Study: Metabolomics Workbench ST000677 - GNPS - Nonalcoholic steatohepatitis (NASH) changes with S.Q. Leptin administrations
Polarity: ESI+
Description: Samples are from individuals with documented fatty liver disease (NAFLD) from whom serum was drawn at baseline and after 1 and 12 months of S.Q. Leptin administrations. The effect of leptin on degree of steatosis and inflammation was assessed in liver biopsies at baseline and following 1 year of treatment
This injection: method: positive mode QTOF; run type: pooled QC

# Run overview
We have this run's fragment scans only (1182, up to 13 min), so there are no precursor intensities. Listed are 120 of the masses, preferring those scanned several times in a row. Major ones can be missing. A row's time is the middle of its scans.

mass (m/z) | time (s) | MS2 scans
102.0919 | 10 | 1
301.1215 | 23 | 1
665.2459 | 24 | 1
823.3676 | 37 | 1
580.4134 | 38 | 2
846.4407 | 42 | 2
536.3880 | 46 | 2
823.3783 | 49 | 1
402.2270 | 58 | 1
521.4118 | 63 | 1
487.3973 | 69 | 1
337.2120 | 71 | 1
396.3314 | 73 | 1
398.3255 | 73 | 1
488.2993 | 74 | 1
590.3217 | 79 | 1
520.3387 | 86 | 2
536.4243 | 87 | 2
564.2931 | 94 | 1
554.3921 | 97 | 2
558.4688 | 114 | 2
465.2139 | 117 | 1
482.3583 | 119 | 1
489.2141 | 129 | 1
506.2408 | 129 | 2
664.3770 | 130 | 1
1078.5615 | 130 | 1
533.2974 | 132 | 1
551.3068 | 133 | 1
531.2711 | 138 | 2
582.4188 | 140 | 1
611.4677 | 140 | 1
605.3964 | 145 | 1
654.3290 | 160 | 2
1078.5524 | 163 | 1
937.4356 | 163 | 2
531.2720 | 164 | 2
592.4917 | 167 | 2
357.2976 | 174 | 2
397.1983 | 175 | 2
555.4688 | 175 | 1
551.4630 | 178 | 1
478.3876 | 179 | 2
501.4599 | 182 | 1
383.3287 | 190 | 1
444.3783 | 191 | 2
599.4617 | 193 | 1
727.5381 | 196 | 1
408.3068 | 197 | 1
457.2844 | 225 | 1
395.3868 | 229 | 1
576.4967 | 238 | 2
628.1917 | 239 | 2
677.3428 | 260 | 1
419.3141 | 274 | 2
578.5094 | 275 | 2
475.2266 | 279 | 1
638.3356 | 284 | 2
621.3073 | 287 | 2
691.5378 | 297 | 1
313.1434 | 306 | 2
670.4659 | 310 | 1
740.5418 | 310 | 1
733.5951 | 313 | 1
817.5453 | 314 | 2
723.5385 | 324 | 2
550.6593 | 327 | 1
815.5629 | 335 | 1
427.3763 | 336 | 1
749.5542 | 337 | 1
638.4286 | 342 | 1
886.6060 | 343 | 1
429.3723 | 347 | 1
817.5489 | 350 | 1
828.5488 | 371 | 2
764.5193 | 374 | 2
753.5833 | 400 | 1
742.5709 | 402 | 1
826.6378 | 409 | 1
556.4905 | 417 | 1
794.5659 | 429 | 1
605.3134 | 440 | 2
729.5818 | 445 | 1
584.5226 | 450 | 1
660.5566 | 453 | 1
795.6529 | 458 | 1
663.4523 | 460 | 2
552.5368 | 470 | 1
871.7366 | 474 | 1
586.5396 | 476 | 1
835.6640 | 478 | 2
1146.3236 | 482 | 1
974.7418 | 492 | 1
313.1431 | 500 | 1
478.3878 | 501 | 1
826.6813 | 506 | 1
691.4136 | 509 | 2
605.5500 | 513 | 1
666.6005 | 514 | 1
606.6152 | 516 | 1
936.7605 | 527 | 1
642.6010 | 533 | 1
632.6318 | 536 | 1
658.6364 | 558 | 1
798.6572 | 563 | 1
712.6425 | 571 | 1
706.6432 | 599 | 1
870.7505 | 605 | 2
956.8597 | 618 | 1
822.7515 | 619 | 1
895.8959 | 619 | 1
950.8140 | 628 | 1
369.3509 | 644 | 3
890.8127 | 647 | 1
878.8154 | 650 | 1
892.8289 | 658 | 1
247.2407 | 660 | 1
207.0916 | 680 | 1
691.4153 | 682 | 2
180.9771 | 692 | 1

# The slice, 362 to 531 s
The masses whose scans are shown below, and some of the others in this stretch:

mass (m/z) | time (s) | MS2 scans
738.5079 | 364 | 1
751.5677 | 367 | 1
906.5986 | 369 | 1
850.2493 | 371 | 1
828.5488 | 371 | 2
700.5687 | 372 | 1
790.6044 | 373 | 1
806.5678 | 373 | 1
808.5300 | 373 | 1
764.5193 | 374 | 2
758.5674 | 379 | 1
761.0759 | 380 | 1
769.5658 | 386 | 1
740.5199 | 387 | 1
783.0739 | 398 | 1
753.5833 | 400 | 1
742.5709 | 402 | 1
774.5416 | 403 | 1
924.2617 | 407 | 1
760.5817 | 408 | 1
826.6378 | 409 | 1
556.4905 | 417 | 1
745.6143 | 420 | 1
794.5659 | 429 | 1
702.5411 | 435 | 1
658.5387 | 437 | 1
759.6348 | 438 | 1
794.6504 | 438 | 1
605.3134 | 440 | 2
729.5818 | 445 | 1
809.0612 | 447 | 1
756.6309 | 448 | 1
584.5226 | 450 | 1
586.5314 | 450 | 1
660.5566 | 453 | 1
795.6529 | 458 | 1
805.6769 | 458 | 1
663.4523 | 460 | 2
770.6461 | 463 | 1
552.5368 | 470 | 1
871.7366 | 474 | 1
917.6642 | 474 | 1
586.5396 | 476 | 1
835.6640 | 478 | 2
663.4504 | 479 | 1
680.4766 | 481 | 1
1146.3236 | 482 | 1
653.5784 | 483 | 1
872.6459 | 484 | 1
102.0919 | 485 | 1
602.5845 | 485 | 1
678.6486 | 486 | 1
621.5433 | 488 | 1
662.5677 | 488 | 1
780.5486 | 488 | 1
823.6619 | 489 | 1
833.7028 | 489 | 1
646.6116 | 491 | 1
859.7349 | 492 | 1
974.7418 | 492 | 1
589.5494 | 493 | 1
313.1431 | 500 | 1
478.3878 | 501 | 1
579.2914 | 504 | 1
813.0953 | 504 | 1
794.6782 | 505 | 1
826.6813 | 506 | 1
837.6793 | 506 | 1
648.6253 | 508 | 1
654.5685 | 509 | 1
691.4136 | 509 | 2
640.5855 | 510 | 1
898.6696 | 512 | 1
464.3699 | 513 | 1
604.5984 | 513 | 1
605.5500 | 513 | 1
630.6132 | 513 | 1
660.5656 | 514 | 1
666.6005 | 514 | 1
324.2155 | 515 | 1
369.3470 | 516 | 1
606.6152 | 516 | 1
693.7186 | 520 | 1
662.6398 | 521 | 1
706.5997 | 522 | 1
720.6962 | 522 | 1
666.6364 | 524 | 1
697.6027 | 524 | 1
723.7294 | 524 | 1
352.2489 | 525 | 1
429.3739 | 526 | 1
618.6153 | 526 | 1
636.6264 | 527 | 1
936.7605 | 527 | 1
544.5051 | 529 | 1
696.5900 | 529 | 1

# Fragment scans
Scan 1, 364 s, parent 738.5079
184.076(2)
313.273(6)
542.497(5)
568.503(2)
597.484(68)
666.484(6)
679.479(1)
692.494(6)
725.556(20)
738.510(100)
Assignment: phosphatidylethanolamine; PE 36:5; C41H72NO8P; [M+H]+.
Assigned peaks:
313.273: C19H37O3+
666.484: C38H69NO6P+ (C3H4O2 lost)
738.510: precursor

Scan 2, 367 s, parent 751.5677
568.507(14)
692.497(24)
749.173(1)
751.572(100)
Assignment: [M+Na]+ of SM 36:2;O2, C41H81N2O6P.
Assigned peaks:
692.497: C38H72NNaO6P+ (C3H9N lost)
751.572: precursor

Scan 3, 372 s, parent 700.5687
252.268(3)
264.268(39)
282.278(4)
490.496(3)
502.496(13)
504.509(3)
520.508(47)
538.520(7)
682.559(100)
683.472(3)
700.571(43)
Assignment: Level 3: HexCer 18:1;O2/16:0 | C40H77NO8 | [M+H]+. Double-bond positions are not determined.
Assigned peaks:
264.268: C18H34N+
502.496: C34H64NO+ (C6H14O7 lost)
520.508: C34H66NO2+ (C6H12O6 lost)
538.520: C34H68NO3+ (C6H10O5 lost)
682.559: C40H76NO7+ (H2O lost)
700.571: precursor

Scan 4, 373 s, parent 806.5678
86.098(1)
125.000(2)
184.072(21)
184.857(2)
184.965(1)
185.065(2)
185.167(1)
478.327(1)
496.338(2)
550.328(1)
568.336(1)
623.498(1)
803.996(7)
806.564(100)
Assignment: Level 3: PC 38:6 | C46H80NO8P | [M+H]+. Only the total of carbons and double bonds is known.
Assigned peaks:
125.000: C2H6O4P+
478.327: C24H49NO6P+
496.338: C24H51NO7P+
550.328: C30H49NO6P+
623.498: C34H72O7P+ (C12H9NO lost)
806.564: precursor

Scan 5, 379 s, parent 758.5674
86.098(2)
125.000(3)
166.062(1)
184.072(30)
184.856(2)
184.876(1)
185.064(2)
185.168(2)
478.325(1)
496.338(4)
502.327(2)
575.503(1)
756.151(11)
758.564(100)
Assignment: phosphatidylcholine; PC 34:2; C42H80NO8P; [M+H]+.
Assigned peaks:
125.000: C2H6O4P+
184.072: C5H15NO4P+
496.338: C24H51NO7P+
502.327: C26H49NO6P+
575.503: C37H67O4+ (C5H14NO4P lost)
758.564: precursor

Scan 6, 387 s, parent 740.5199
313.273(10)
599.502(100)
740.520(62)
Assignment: Composition C41H75NO8P+; not identified further. Likely class: Glycerophospholipids.
Assigned peaks:
313.273: C19H37O3+
599.502: C39H67O4+ (C2H8NO4P lost)
740.520: precursor

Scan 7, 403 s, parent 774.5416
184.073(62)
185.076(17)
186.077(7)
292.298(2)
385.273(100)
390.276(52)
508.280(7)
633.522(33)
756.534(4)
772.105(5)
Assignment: Composition C45H77NO7P+; not identified further.
Assigned peaks:
184.073: C5H15NO4P+
390.276: C20H41NO4P+
508.280: C27H43NO6P+
756.534: C45H75NO6P+ (H2O lost)

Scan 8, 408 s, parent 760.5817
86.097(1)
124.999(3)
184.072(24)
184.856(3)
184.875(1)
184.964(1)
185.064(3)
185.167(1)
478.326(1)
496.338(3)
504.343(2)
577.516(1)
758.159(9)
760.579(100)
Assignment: [M+H]+ of PC 34:1, C42H82NO8P (rule-based lipid annotation). Sum composition; the individual chains are not resolved.
Assigned peaks:
86.097: C5H12N+
124.999: C2H6O4P+
184.072: C5H15NO4P+
478.326: C24H49NO6P+
496.338: C24H51NO7P+
504.343: C26H51NO6P+
577.516: C37H69O4+ (C5H14NO4P lost)
760.579: precursor

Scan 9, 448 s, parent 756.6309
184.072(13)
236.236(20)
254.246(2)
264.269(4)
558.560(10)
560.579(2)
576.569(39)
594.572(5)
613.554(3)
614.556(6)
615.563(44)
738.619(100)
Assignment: Composition C44H86NO8+; not identified further. This scan alone may not settle the call.

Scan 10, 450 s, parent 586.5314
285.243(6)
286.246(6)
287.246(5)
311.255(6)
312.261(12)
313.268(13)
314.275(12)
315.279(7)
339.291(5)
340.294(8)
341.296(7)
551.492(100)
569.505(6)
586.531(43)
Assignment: Ranked ion formulas (unconfirmed): C37H68N3O2+ 0.25.

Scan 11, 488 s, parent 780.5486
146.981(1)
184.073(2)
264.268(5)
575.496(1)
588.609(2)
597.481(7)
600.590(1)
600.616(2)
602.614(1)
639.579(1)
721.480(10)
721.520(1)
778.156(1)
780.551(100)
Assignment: Tentative composition C42H80NNaO8P+. The call may need more than this one scan.
Assigned peaks:
146.981: C2H5NaO4P+
264.268: C18H34N+
588.609: C40H78NO+ (C2H2NaO7P lost)
600.590: C37H78NO4+ (C5H2NaO4P lost)
721.480: C39H71NaO8P+ (C3H9N lost)
721.520: C42H74O7P+
780.551: precursor

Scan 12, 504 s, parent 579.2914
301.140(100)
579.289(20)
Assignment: Tentative composition C32H44NaO8+. This scan alone may not settle the call.
Assigned peaks:
301.140: C16H22NaO4+
579.289: precursor

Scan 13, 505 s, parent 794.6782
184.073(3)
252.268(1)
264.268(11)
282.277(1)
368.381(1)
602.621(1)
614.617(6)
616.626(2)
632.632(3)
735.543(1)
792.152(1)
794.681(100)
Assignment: Likely formula C48H93NO8 ([M+H-H2O]+, ion C48H92NO7+).
Assigned peaks:
252.268: C17H34N+
264.268: C18H34N+
282.277: C18H36NO+
602.621: C41H80NO+ (C7H12O6 lost)
632.632: C42H82NO2+ (C6H10O5 lost)
794.681: precursor

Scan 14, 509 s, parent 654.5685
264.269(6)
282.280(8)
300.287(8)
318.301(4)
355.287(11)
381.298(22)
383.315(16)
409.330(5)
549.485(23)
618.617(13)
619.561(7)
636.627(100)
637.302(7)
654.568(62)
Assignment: Tentative composition C39H76NO6+.

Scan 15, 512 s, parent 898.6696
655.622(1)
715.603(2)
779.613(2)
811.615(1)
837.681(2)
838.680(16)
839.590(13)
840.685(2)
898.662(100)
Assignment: Likely formula C52H94NO7P ([M+Na]+, ion C52H94NNaO7P+).
Assigned peaks:
839.590: C49H85NaO7P+ (C3H9N lost)
898.662: precursor

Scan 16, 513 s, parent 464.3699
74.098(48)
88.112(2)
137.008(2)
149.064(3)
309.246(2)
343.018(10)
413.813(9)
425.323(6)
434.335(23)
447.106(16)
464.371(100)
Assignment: Tentative composition C28H50NO4+. This scan alone may not settle the call.

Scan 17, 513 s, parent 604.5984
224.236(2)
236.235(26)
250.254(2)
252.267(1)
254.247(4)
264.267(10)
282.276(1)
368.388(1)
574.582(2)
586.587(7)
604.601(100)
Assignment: Lipid: Cer 40:1;O2 (C40H79NO3, [M+H-H2O]+).
Assigned peaks:
224.236: C15H30N+
250.254: C17H32N+
254.247: C16H32NO+
264.267: C18H34N+
604.601: precursor

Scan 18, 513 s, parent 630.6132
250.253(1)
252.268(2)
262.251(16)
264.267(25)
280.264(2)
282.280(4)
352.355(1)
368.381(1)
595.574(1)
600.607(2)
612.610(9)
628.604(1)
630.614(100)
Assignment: Composition C42H80NO2+; not identified further. Likely class: Sphingolipids.
Assigned peaks:
250.253: C17H32N+
252.268: C17H34N+
262.251: C18H32N+
264.267: C18H34N+
280.264: C18H34NO+
282.280: C18H36NO+
600.607: C41H78NO+ (CH2O lost)
612.610: C42H78NO+ (H2O lost)
630.614: precursor

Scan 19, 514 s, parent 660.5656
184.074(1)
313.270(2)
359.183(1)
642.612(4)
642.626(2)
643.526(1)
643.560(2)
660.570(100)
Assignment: Likely inorganic or metal-containing ion.

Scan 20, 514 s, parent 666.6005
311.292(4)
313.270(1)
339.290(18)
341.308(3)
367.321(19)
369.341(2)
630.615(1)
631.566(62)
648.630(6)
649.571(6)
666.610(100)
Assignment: diacylglycerol; DG 18:1_20:1; C41H76O5; [M+NH4]+.
Assigned peaks:
339.290: C21H39O3+
367.321: C23H43O3+
631.566: C41H75O4+ (H2O + NH3 lost)
666.610: precursor

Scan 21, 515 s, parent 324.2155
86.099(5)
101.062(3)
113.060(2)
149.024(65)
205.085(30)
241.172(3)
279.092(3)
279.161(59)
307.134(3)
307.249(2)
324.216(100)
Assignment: Tentative composition C18H30NO4+. The call may need more than this one scan.

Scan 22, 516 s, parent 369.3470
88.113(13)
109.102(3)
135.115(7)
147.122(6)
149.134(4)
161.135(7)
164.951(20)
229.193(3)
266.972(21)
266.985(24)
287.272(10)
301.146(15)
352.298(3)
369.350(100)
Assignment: By mass alone: 109.102 C8H13+.

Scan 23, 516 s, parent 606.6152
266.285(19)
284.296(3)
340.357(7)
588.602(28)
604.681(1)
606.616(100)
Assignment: Composition C40H80NO2+; not identified further. Likely class: Sphingolipids.
Structure candidates for C40H79NO2 [M+H]+, most likely first:
N-[(E,2S,3R)-3-hydroxyoctadec-4-en-2-yl]docosanamide, CCCCCCCCCCCCCC=CC(O)C(C)NC(=O)CCCCCCCCCCCCCCCCCCCCC: 0.43
CCCCCCCCCCCCCC=CC(O)CCNC(=O)CCCCCCCCCCCCCCCCCCCCC (in silico): 0.03
CCCCCCCCCCCCCC=CCC(CO)NC(=O)CCCCCCCCCCCCCCCCCCCCC (in silico): 0.03
not listed: 0.51
Assigned peaks:
266.285: C18H36N+
284.296: C18H38NO+
340.357: C22H46NO+
606.616: precursor

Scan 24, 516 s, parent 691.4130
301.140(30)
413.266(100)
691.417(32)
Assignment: Tentative composition C40H60NaO8+. This scan alone may not settle the call.
Assigned peaks:
301.140: C16H22NaO4+
691.417: precursor

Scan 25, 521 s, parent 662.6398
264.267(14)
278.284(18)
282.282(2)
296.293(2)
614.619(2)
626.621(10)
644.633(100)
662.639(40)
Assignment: A weak lead: Cer 43:2;O2, C43H83NO3, [M+H]+.
Assigned peaks:
278.284: C19H36N+
626.621: C43H80NO+ (2 H2O lost)
644.633: C43H82NO2+ (H2O lost)
662.639: precursor

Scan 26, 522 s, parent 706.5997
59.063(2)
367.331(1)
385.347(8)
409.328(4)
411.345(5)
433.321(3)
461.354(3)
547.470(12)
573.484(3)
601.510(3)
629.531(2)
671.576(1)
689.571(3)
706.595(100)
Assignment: Tentative composition C43H80NO6+. This scan alone may not settle the call.
Assigned peaks:
385.347: C27H45O+
411.345: C25H47O4+
433.321: C26H43NO4+•
547.470: C35H63O4+ (C8H17NO2 lost)
689.571: C43H77O6+ (NH3 lost)
706.595: precursor

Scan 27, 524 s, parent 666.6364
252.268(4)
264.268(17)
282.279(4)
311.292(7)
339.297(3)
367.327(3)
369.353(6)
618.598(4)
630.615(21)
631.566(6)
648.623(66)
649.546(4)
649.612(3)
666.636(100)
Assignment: Tentative composition C42H84NO4+. This scan alone may not settle the call.

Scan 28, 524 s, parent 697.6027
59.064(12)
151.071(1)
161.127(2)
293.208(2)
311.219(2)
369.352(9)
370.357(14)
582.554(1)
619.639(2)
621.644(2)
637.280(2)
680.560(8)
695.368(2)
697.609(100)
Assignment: Tentative composition C41H81N2O6+. This ion alone may not settle the call.

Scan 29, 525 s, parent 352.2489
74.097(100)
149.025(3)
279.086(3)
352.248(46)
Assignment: Composition C20H34NO4+; not identified further. This scan alone may not settle the call.

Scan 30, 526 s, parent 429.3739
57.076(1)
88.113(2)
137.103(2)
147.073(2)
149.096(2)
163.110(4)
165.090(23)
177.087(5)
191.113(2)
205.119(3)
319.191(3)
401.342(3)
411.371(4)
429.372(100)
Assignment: Tentative composition C29H49O2+. This scan alone may not settle the call.
Assigned peaks:
149.096: C10H13O+
165.090: C10H13O2+
401.342: C27H45O2+ (C2H4 lost)
429.372: precursor

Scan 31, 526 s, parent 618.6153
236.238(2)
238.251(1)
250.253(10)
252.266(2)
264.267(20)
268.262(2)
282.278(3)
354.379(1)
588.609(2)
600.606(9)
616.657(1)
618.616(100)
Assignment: Composition C41H80NO2+; not identified further. Likely class: Sphingolipids.
Assigned peaks:
236.238: C16H30N+
250.253: C17H32N+
264.267: C18H34N+
268.262: C17H34NO+
282.278: C18H36NO+
588.609: C40H78NO+ (CH2O lost)
600.606: C41H78NO+ (H2O lost)
618.616: precursor

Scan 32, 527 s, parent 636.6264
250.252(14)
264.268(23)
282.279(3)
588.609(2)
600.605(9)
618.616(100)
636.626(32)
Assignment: Composition C41H82NO3+; not identified further.
Assigned peaks:
250.252: C17H32N+
264.268: C18H34N+
600.605: C41H78NO+ (2 H2O lost)
618.616: C41H80NO2+ (H2O lost)
636.626: precursor

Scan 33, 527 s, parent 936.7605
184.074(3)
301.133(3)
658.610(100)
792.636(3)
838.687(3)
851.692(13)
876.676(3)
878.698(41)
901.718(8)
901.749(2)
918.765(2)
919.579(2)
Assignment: Tentative composition C59H102NO7+.
Assigned peaks:
851.692: C58H91O4+
878.698: C56H94O7+•

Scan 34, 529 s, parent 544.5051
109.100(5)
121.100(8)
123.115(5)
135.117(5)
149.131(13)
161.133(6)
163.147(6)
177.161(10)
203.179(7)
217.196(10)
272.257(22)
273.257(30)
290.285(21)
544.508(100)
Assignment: Ranked ion formulas (unconfirmed): C36H66NO2+ 0.58. Under C36H66NO2+: assigned ions: 290.285 C20H36N+, 273.257 C20H33+, 272.257 C16H34NO2+, 217.196 C16H25+, 203.179 C15H23+, 161.133 C12H17+, 135.117 C10H15+, 109.100 C8H13+.

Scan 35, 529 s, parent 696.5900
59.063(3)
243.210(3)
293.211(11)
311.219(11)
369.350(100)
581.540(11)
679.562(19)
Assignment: Likely formula C45H74O4 ([M+NH4]+, ion C45H78NO4+). Likely class: Steroids and steroid derivatives.
Assigned peaks:
293.211: C18H29O3+
369.350: C27H45+
679.562: C45H75O4+ (NH3 lost)

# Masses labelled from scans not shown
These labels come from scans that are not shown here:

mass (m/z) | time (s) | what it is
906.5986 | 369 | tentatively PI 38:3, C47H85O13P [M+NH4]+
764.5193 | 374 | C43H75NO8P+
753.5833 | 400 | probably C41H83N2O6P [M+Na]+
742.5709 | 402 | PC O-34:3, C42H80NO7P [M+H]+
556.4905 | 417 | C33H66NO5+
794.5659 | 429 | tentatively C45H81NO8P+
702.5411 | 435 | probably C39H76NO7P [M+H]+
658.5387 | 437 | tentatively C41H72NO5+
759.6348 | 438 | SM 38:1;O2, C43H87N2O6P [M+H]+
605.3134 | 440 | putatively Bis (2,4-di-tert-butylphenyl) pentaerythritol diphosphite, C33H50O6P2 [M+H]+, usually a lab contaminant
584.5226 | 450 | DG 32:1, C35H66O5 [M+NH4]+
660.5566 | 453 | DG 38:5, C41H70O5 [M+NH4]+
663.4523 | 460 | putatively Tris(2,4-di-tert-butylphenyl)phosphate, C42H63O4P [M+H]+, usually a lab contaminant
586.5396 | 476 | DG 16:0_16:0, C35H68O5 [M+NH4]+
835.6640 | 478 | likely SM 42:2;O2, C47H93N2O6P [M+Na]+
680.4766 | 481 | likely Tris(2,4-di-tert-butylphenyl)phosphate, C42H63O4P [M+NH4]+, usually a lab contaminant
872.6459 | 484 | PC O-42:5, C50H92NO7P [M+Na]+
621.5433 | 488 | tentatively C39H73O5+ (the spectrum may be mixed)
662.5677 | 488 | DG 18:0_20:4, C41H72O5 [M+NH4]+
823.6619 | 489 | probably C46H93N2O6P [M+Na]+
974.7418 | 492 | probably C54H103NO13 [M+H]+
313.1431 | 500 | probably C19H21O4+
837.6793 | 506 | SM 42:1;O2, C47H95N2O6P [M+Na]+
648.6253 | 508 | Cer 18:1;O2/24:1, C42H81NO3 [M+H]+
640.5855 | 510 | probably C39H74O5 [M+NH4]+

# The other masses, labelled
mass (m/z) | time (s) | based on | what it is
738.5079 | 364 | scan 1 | PE 36:5, C41H72NO8P [M+H]+
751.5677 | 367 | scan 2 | SM 36:2;O2, C41H81N2O6P [M+Na]+
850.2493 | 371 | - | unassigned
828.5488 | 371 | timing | probably [M+Na]+ of the molecule that gives 806.5678 (PC 38:6)
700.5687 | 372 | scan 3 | HexCer 18:1;O2/16:0, C40H77NO8 [M+H]+
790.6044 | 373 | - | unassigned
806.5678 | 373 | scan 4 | PC 38:6, C46H80NO8P [M+H]+
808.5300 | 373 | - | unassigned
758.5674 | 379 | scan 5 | PC 34:2, C42H80NO8P [M+H]+
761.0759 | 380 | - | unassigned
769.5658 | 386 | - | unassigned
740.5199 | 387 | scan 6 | C41H75NO8P+
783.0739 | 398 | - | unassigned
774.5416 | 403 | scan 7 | C45H77NO7P+
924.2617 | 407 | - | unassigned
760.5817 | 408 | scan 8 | PC 34:1, C42H82NO8P [M+H]+
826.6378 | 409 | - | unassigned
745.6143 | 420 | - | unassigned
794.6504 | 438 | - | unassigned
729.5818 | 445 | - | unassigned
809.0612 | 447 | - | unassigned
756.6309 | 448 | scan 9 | probably C44H86NO8+
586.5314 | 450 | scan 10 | unassigned
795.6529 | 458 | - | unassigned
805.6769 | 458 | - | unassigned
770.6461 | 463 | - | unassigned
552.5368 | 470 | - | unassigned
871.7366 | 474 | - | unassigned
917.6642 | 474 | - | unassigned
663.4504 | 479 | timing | probably [M+H]+ of the molecule that gives 680.4766 (likely Tris(2,4-di-tert-butylphenyl)phosphate), usually a lab contaminant
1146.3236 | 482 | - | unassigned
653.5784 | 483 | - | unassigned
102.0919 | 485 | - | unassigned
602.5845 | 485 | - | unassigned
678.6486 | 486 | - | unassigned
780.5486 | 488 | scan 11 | tentatively C42H80NNaO8P+
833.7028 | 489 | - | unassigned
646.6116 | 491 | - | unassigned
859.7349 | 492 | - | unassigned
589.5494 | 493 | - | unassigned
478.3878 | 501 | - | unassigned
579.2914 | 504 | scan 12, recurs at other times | tentatively C32H44NaO8+ (perhaps background, or a peak's tail)
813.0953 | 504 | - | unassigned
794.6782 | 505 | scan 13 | probably C48H93NO8 [M+H-H2O]+
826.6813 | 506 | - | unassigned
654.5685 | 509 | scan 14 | tentatively C39H76NO6+
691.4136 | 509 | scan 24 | tentatively C40H60NaO8+
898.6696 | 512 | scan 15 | probably C52H94NO7P [M+Na]+
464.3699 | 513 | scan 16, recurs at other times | tentatively C28H50NO4+ (perhaps background, or a peak's tail)
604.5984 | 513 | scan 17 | Cer 40:1;O2, C40H79NO3 [M+H-H2O]+
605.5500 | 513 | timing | probably [M+H-H2O]+ of the molecule that gives 640.5855 (C39H74O5)
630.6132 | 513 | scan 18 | C42H80NO2+
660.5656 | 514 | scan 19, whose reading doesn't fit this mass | unassigned
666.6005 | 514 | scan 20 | DG 18:1_20:1, C41H76O5 [M+NH4]+
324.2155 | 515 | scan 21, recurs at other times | tentatively C18H30NO4+ (perhaps background, or a peak's tail)
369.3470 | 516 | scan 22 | unassigned
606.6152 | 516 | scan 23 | C40H80NO2+
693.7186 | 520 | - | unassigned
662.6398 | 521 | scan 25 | tentatively Cer 43:2;O2, C43H83NO3 [M+H]+
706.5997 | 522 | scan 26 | tentatively C43H80NO6+
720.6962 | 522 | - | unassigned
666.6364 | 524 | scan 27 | tentatively C42H84NO4+
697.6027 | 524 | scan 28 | tentatively C41H81N2O6+
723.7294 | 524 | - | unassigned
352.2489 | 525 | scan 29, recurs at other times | probably C20H34NO4+ (perhaps background, or a peak's tail)
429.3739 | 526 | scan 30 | tentatively C29H49O2+
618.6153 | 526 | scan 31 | C41H80NO2+
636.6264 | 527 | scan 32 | C41H82NO3+
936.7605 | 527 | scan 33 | tentatively C59H102NO7+
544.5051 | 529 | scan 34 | unassigned
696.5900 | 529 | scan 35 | probably C45H74O4 [M+NH4]+

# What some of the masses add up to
- At 373 s, 2 masses probably come from one molecule, PC 38:6 (C46H80NO8P): 806.5678 [M+H]+ and 828.5488 [M+Na]+.
- At 481 s, 2 masses probably come from one molecule, likely Tris(2,4-di-tert-butylphenyl)phosphate (C42H63O4P), usually a lab contaminant: 680.4766 [M+NH4]+ and 663.4504 [M+H]+.
- At 510 s, 2 masses probably come from one molecule, C39H74O5: 640.5855 [M+NH4]+ and 605.5500 [M+H-H2O]+.